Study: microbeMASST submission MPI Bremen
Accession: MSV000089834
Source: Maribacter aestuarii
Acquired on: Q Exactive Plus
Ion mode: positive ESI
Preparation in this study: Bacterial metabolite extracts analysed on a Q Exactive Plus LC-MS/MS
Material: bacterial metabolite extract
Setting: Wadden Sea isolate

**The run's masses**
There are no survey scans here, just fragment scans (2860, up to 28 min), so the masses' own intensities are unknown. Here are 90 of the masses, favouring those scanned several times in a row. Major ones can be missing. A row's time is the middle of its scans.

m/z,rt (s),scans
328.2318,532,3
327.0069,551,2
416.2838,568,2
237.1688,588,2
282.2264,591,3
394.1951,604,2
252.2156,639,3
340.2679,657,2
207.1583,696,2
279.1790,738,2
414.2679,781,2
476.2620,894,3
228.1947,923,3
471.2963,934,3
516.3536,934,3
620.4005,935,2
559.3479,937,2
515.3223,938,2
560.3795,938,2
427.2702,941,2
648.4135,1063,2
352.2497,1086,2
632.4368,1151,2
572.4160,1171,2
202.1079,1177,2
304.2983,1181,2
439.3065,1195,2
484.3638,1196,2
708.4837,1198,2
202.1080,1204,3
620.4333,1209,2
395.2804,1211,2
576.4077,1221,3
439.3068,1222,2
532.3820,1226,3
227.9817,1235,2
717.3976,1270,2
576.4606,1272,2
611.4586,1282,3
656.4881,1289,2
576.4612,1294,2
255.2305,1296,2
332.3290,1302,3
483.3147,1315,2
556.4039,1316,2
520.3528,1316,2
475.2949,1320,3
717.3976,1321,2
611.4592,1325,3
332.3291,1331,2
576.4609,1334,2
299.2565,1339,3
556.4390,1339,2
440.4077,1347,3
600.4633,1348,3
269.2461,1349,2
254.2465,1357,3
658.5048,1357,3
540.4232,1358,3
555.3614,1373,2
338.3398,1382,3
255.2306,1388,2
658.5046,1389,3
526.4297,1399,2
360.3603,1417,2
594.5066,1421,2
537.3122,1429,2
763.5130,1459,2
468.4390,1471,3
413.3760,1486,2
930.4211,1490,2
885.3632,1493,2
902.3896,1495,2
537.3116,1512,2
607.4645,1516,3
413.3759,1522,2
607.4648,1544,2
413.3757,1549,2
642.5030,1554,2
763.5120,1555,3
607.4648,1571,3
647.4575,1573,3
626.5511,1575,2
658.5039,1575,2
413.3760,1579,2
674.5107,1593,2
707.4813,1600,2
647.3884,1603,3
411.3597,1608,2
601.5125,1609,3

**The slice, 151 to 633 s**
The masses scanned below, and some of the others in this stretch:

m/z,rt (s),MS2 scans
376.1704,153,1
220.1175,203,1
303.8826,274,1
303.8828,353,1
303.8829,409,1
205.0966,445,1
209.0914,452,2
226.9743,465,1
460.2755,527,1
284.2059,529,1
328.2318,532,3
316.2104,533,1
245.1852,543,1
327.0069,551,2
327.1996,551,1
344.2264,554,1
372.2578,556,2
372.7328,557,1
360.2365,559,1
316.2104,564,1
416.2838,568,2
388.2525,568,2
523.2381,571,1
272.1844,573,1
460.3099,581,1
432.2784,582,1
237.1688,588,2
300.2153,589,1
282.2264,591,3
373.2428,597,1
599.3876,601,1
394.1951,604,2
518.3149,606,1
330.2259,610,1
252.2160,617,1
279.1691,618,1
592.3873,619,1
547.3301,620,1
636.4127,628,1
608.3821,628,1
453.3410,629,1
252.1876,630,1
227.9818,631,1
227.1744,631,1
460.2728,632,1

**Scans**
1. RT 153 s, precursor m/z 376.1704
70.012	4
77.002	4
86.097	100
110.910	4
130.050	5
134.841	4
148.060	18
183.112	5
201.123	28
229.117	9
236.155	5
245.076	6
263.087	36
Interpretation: Tentatively Ile-Asp-Glu, CCC(C)C(N)C(=O)NC(CC(=O)O)C(=O)NC(CCC(=O)O)C(=O)O or a related isomer (C15H25N3O8, [M+H]+). Class: Polypeptides.
Structure candidates for C15H25N3O8 [M+H]+, most likely first: Ile-Asp-Glu, CCC(C)C(N)C(=O)NC(CC(=O)O)C(=O)NC(CCC(=O)O)C(=O)O, p=0.38; Leu-Asp-Glu, CC(C)CC(N)C(=O)NC(CC(=O)O)C(=O)NC(CCC(=O)O)C(=O)O, p=0.05; not listed, p=0.57
Peaks: 263.087 C9H15N2O7+; 245.076 C9H13N2O6+; 229.117 C10H17N2O4+; 201.123 C9H17N2O3+; 183.112 C9H15N2O2+; 148.060 C5H10NO4+; 130.050 C5H8NO3+; 86.097 C5H12N+

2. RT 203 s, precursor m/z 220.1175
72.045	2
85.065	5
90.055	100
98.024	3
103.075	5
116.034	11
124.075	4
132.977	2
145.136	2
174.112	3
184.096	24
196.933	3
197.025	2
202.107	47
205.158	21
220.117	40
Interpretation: Level 2: pantothenic acid | C9H17NO5 | [M+H]+ | O=C(NCCC(=O)O)C(O)C(C)(C)CO. Class: Organic oxygen compounds / Organooxygen compounds.
Peaks: 220.117 precursor; 202.107 C9H16NO4+; 184.096 C9H14NO3+; 174.112 C8H16NO3+; 124.075 C7H10NO+; 116.034 C4H6NO3+ from *C(=O)NCCC(=O)O; 103.075 C5H11O2+ from *C(O)C(C)(C)CO; 98.024 C4H4NO2+; 90.055 C3H8NO2+; 72.045 C3H6NO+

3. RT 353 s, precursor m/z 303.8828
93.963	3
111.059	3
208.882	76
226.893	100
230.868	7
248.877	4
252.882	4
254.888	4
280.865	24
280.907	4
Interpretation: Likely inorganic or metal-containing ion.

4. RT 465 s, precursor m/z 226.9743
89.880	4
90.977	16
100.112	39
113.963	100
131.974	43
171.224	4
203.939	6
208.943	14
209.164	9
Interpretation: Likely inorganic or metal-containing ion.

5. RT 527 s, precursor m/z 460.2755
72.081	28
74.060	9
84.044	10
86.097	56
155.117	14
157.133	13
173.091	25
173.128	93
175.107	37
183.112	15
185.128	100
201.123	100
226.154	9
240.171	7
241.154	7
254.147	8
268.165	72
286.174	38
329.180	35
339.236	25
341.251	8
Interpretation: By mass alone: 173.091 C7H13N2O3+, 155.117 C8H15N2O+, 86.097 C5H12N+, 84.044 C4H6NO+, 74.060 C3H8NO+, 72.081 C4H10N+. Commonly read as 86.097 (leucine or isoleucine immonium), though other structures fit.

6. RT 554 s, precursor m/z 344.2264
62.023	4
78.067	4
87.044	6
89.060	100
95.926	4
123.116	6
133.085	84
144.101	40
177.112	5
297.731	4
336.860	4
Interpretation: Ion formula C14H34NO8+; adduct and structure open. Class: Organooxygen compounds.
Peaks: 177.112 C8H17O4+; 133.085 C6H13O3+; 89.060 C4H9O2+; 87.044 C4H7O2+

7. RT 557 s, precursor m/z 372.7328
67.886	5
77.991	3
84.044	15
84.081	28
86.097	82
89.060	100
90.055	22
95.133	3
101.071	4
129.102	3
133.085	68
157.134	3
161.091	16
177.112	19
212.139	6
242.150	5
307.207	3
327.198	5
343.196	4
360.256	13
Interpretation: By mass alone: 161.091 C6H13N2O3+, 133.085 C6H13O3+, 90.055 C3H8NO2+, 89.060 C4H9O2+, 86.097 C5H12N+, 84.081 C5H10N+, 84.044 C4H6NO+. Commonly read as 133.085 (polyethylene glycol unit), 89.060 (polyethylene glycol unit), 86.097 (leucine or isoleucine immonium), though other structures fit.

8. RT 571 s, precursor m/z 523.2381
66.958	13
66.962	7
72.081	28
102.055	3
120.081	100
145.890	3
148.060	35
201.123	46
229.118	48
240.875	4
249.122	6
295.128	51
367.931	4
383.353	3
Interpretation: Likely formula C24H34N4O9 ([M+H]+, ion C24H35N4O9+). Class: Polypeptides.
Structure candidates for C24H34N4O9 [M+H]+, most likely first: CC(C)CC(N)C(=O)NC(CC(=O)O)C(=O)NC(Cc1ccccc1)C(=O)NC(CCC(=O)O)C(=O)O (in silico), p=0.15; CCC(C)C(N)C(=O)NC(CC(=O)O)C(=O)NC(Cc1ccccc1)C(=O)NC(CCC(=O)O)C(=O)O (in silico), p=0.03; not listed, p=0.82
Peaks: 295.128 C14H19N2O5+; 249.122 C13H17N2O3+; 229.118 C10H17N2O4+; 201.123 C9H17N2O3+; 148.060 C5H10NO4+; 120.081 C8H10N+; 72.081 C4H10N+

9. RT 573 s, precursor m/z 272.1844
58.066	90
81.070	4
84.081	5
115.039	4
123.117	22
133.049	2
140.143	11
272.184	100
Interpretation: Likely formula C14H25NO4 ([M+H]+, ion C14H26NO4+). Class: Fatty Acyls.
Structure candidates for C14H25NO4 [M+H]+, most likely first: COC(=O)CCC(=O)OC1CC(C)(C)NC(C)(C)C1, p=0.25; CC1(C)CC(OC(=O)CCCC(=O)O)CC(C)(C)N1, p=0.23; CC(CC(=O)OC1CC(C)(C)NC(C)(C)C1)C(=O)O, p=0.04; not listed, p=0.48
Peaks: 272.184 precursor; 140.143 C9H18N+; 84.081 C5H10N+; 81.070 C6H9+; 58.066 C3H8N+

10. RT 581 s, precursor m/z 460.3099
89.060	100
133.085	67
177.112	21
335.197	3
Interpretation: Likely formula C20H42O10 ([M+NH4]+, ion C20H46NO10+). Class: Organooxygen compounds.
Structure candidates for C20H42O10 [M+NH4]+, most likely first: OCCOCCOCCOCCOCCCCOCCOCCOCCOCCO, p=0.48; PEG-10EO, CCOCCOCCOCCOCCOCCOCCOCCOCCOCCO, p=0.08; not listed, p=0.44
Peaks: 177.112 C8H17O4+; 133.085 C6H13O3+; 89.060 C4H9O2+

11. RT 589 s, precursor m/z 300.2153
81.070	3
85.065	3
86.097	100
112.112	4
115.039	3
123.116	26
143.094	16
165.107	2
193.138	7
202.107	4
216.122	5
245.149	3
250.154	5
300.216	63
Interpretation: Best ion formula, uncertain: C16H30NO4+.
Peaks: 300.216 precursor; 216.122 C10H18NO4+; 202.107 C9H16NO4+; 112.112 C7H14N+; 86.097 C5H12N+

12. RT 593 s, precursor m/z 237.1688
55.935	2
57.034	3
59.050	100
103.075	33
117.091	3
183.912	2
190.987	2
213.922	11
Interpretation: Likely formula C11H24O5 ([M+H]+, ion C11H25O5+).
Peaks: 103.075 C5H11O2+; 59.050 C3H7O+

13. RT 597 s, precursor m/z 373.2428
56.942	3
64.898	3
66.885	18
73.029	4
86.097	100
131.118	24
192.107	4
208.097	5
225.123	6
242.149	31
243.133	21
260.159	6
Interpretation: Likely formula C17H32N4O5 ([M+H]+, ion C17H33N4O5+).
Peaks: 260.159 C11H22N3O4+; 243.133 C11H19N2O4+; 242.149 C11H20N3O3+; 225.123 C11H17N2O3+; 131.118 C6H15N2O+; 86.097 C5H12N+

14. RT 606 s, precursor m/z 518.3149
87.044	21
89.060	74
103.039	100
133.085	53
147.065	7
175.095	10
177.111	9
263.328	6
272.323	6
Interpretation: Likely formula C22H44O12 ([M+NH4]+, ion C22H48NO12+). Class: Carboxylic acids and derivatives.
Structure candidates for C22H44O12 [M+NH4]+, most likely first: CCOC(=O)COCCOCCOCCOCCOCCOCCOCCOCCOCCO (in silico), p=0.20; COC(=O)CCOCCOCCOCCOCCOCCOCCOCCOCCOCCO, p=0.03; not listed, p=0.77
Peaks: 175.095 C8H15O4+; 147.065 C6H11O4+; 133.085 C6H13O3+; 103.039 C4H7O3+; 89.060 C4H9O2+; 87.044 C4H7O2+

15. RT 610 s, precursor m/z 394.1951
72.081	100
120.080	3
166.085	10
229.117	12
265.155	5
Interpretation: Likely formula C19H27N3O6 ([M+H]+, ion C19H28N3O6+).
Structure candidates for C19H27N3O6 [M+H]+, most likely first: Glu-Val-Phe, CC(C)C(NC(=O)C(N)CCC(=O)O)C(=O)NC(Cc1ccccc1)C(=O)O, p=0.10; CC(C)C(NC(=O)CCC(N)C(=O)O)C(=O)NC(Cc1ccccc1)C(=O)O (in silico), p=0.10; Val-Phe-Glu, CC(C)C(N)C(=O)NC(Cc1ccccc1)C(=O)NC(CCC(=O)O)C(=O)O, p=0.04; Val-Glu-Phe, CC(C)C(N)C(=O)NC(CCC(=O)O)C(=O)NC(Cc1ccccc1)C(=O)O, p=0.04; not listed, p=0.72
Peaks: 265.155 C14H21N2O3+; 229.117 C10H17N2O4+; 166.085 C9H12NO2+; 72.081 C4H10N+

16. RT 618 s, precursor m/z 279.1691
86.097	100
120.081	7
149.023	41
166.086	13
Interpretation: Likely formula C15H22N2O3 ([M+H]+, ion C15H23N2O3+).
Structure candidates for C15H22N2O3 [M+H]+, most likely first: H-Ile-Phe, CCC(C)C(N)C(=O)NC(Cc1ccccc1)C(=O)O, p=0.17; H-Leu-Phe-OH, CC(C)CC(N)C(=O)NC(Cc1ccccc1)C(=O)O, p=0.06; not listed, p=0.77
Peaks: 166.086 C9H12NO2+; 149.023 C8H5O3+; 120.081 C8H10N+; 86.097 C5H12N+

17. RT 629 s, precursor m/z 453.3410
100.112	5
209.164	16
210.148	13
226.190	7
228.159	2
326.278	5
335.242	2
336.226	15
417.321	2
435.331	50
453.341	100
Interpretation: Ion formula C24H45N4O4+; adduct and structure open. Class: Lactams.
Peaks: 453.341 precursor; 435.331 C24H43N4O3+; 417.321 C24H41N4O2+; 226.190 C12H24N3O+; 210.148 C12H20NO2+; 209.164 C12H21N2O+; 100.112 C6H14N+

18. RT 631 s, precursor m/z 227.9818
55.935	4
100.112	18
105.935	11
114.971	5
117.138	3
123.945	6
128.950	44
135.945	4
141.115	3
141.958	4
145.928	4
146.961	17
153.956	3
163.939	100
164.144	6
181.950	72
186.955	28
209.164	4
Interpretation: Likely inorganic or metal-containing ion.

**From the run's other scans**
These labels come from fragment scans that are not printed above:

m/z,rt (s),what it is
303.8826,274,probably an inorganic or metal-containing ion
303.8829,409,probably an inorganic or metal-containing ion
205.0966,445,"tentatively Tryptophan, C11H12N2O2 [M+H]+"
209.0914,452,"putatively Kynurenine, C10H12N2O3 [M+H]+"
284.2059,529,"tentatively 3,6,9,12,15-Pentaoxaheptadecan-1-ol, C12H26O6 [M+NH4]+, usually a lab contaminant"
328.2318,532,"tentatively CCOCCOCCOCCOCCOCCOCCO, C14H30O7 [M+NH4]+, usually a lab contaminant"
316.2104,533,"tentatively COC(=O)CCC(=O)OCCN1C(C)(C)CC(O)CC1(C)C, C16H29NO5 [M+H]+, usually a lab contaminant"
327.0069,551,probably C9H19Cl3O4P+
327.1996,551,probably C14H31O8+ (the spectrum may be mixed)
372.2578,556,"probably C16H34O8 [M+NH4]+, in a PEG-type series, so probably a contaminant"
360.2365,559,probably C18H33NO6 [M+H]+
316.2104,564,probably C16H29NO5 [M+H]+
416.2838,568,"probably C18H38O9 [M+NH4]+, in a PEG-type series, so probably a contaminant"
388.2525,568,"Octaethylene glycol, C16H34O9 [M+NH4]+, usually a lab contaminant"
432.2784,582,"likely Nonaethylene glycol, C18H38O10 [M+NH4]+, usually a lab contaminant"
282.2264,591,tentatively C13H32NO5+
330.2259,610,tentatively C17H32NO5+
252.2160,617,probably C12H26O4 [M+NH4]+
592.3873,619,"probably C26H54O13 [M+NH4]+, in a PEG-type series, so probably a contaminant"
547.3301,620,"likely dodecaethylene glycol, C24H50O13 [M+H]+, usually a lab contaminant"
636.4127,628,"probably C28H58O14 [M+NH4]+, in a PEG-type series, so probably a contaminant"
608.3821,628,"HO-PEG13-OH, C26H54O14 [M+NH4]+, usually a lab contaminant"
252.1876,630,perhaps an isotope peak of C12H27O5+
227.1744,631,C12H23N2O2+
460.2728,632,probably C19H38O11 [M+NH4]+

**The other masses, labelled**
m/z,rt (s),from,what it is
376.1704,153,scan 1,"tentatively Ile-Asp-Glu or an isomer, C15H25N3O8 [M+H]+"
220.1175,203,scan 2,"putatively pantothenic acid, C9H17NO5 [M+H]+"
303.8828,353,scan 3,probably an inorganic or metal-containing ion
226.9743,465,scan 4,probably an inorganic or metal-containing ion
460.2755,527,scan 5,unassigned
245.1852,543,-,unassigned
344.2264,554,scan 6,C14H34NO8+
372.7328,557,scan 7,unassigned
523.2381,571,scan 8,probably C24H34N4O9 [M+H]+
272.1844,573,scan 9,probably C14H25NO4 [M+H]+
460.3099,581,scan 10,"probably C20H42O10 [M+NH4]+, in a PEG-type series, so probably a contaminant"
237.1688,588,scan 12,probably C11H24O5 [M+H]+
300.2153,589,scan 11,tentatively C16H30NO4+
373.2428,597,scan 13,probably C17H32N4O5 [M+H]+
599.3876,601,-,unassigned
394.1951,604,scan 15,probably C19H27N3O6 [M+H]+
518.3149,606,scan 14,probably C22H44O12 [M+NH4]+
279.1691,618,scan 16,probably C15H22N2O3 [M+H]+
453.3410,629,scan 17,C24H45N4O4+
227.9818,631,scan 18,probably an inorganic or metal-containing ion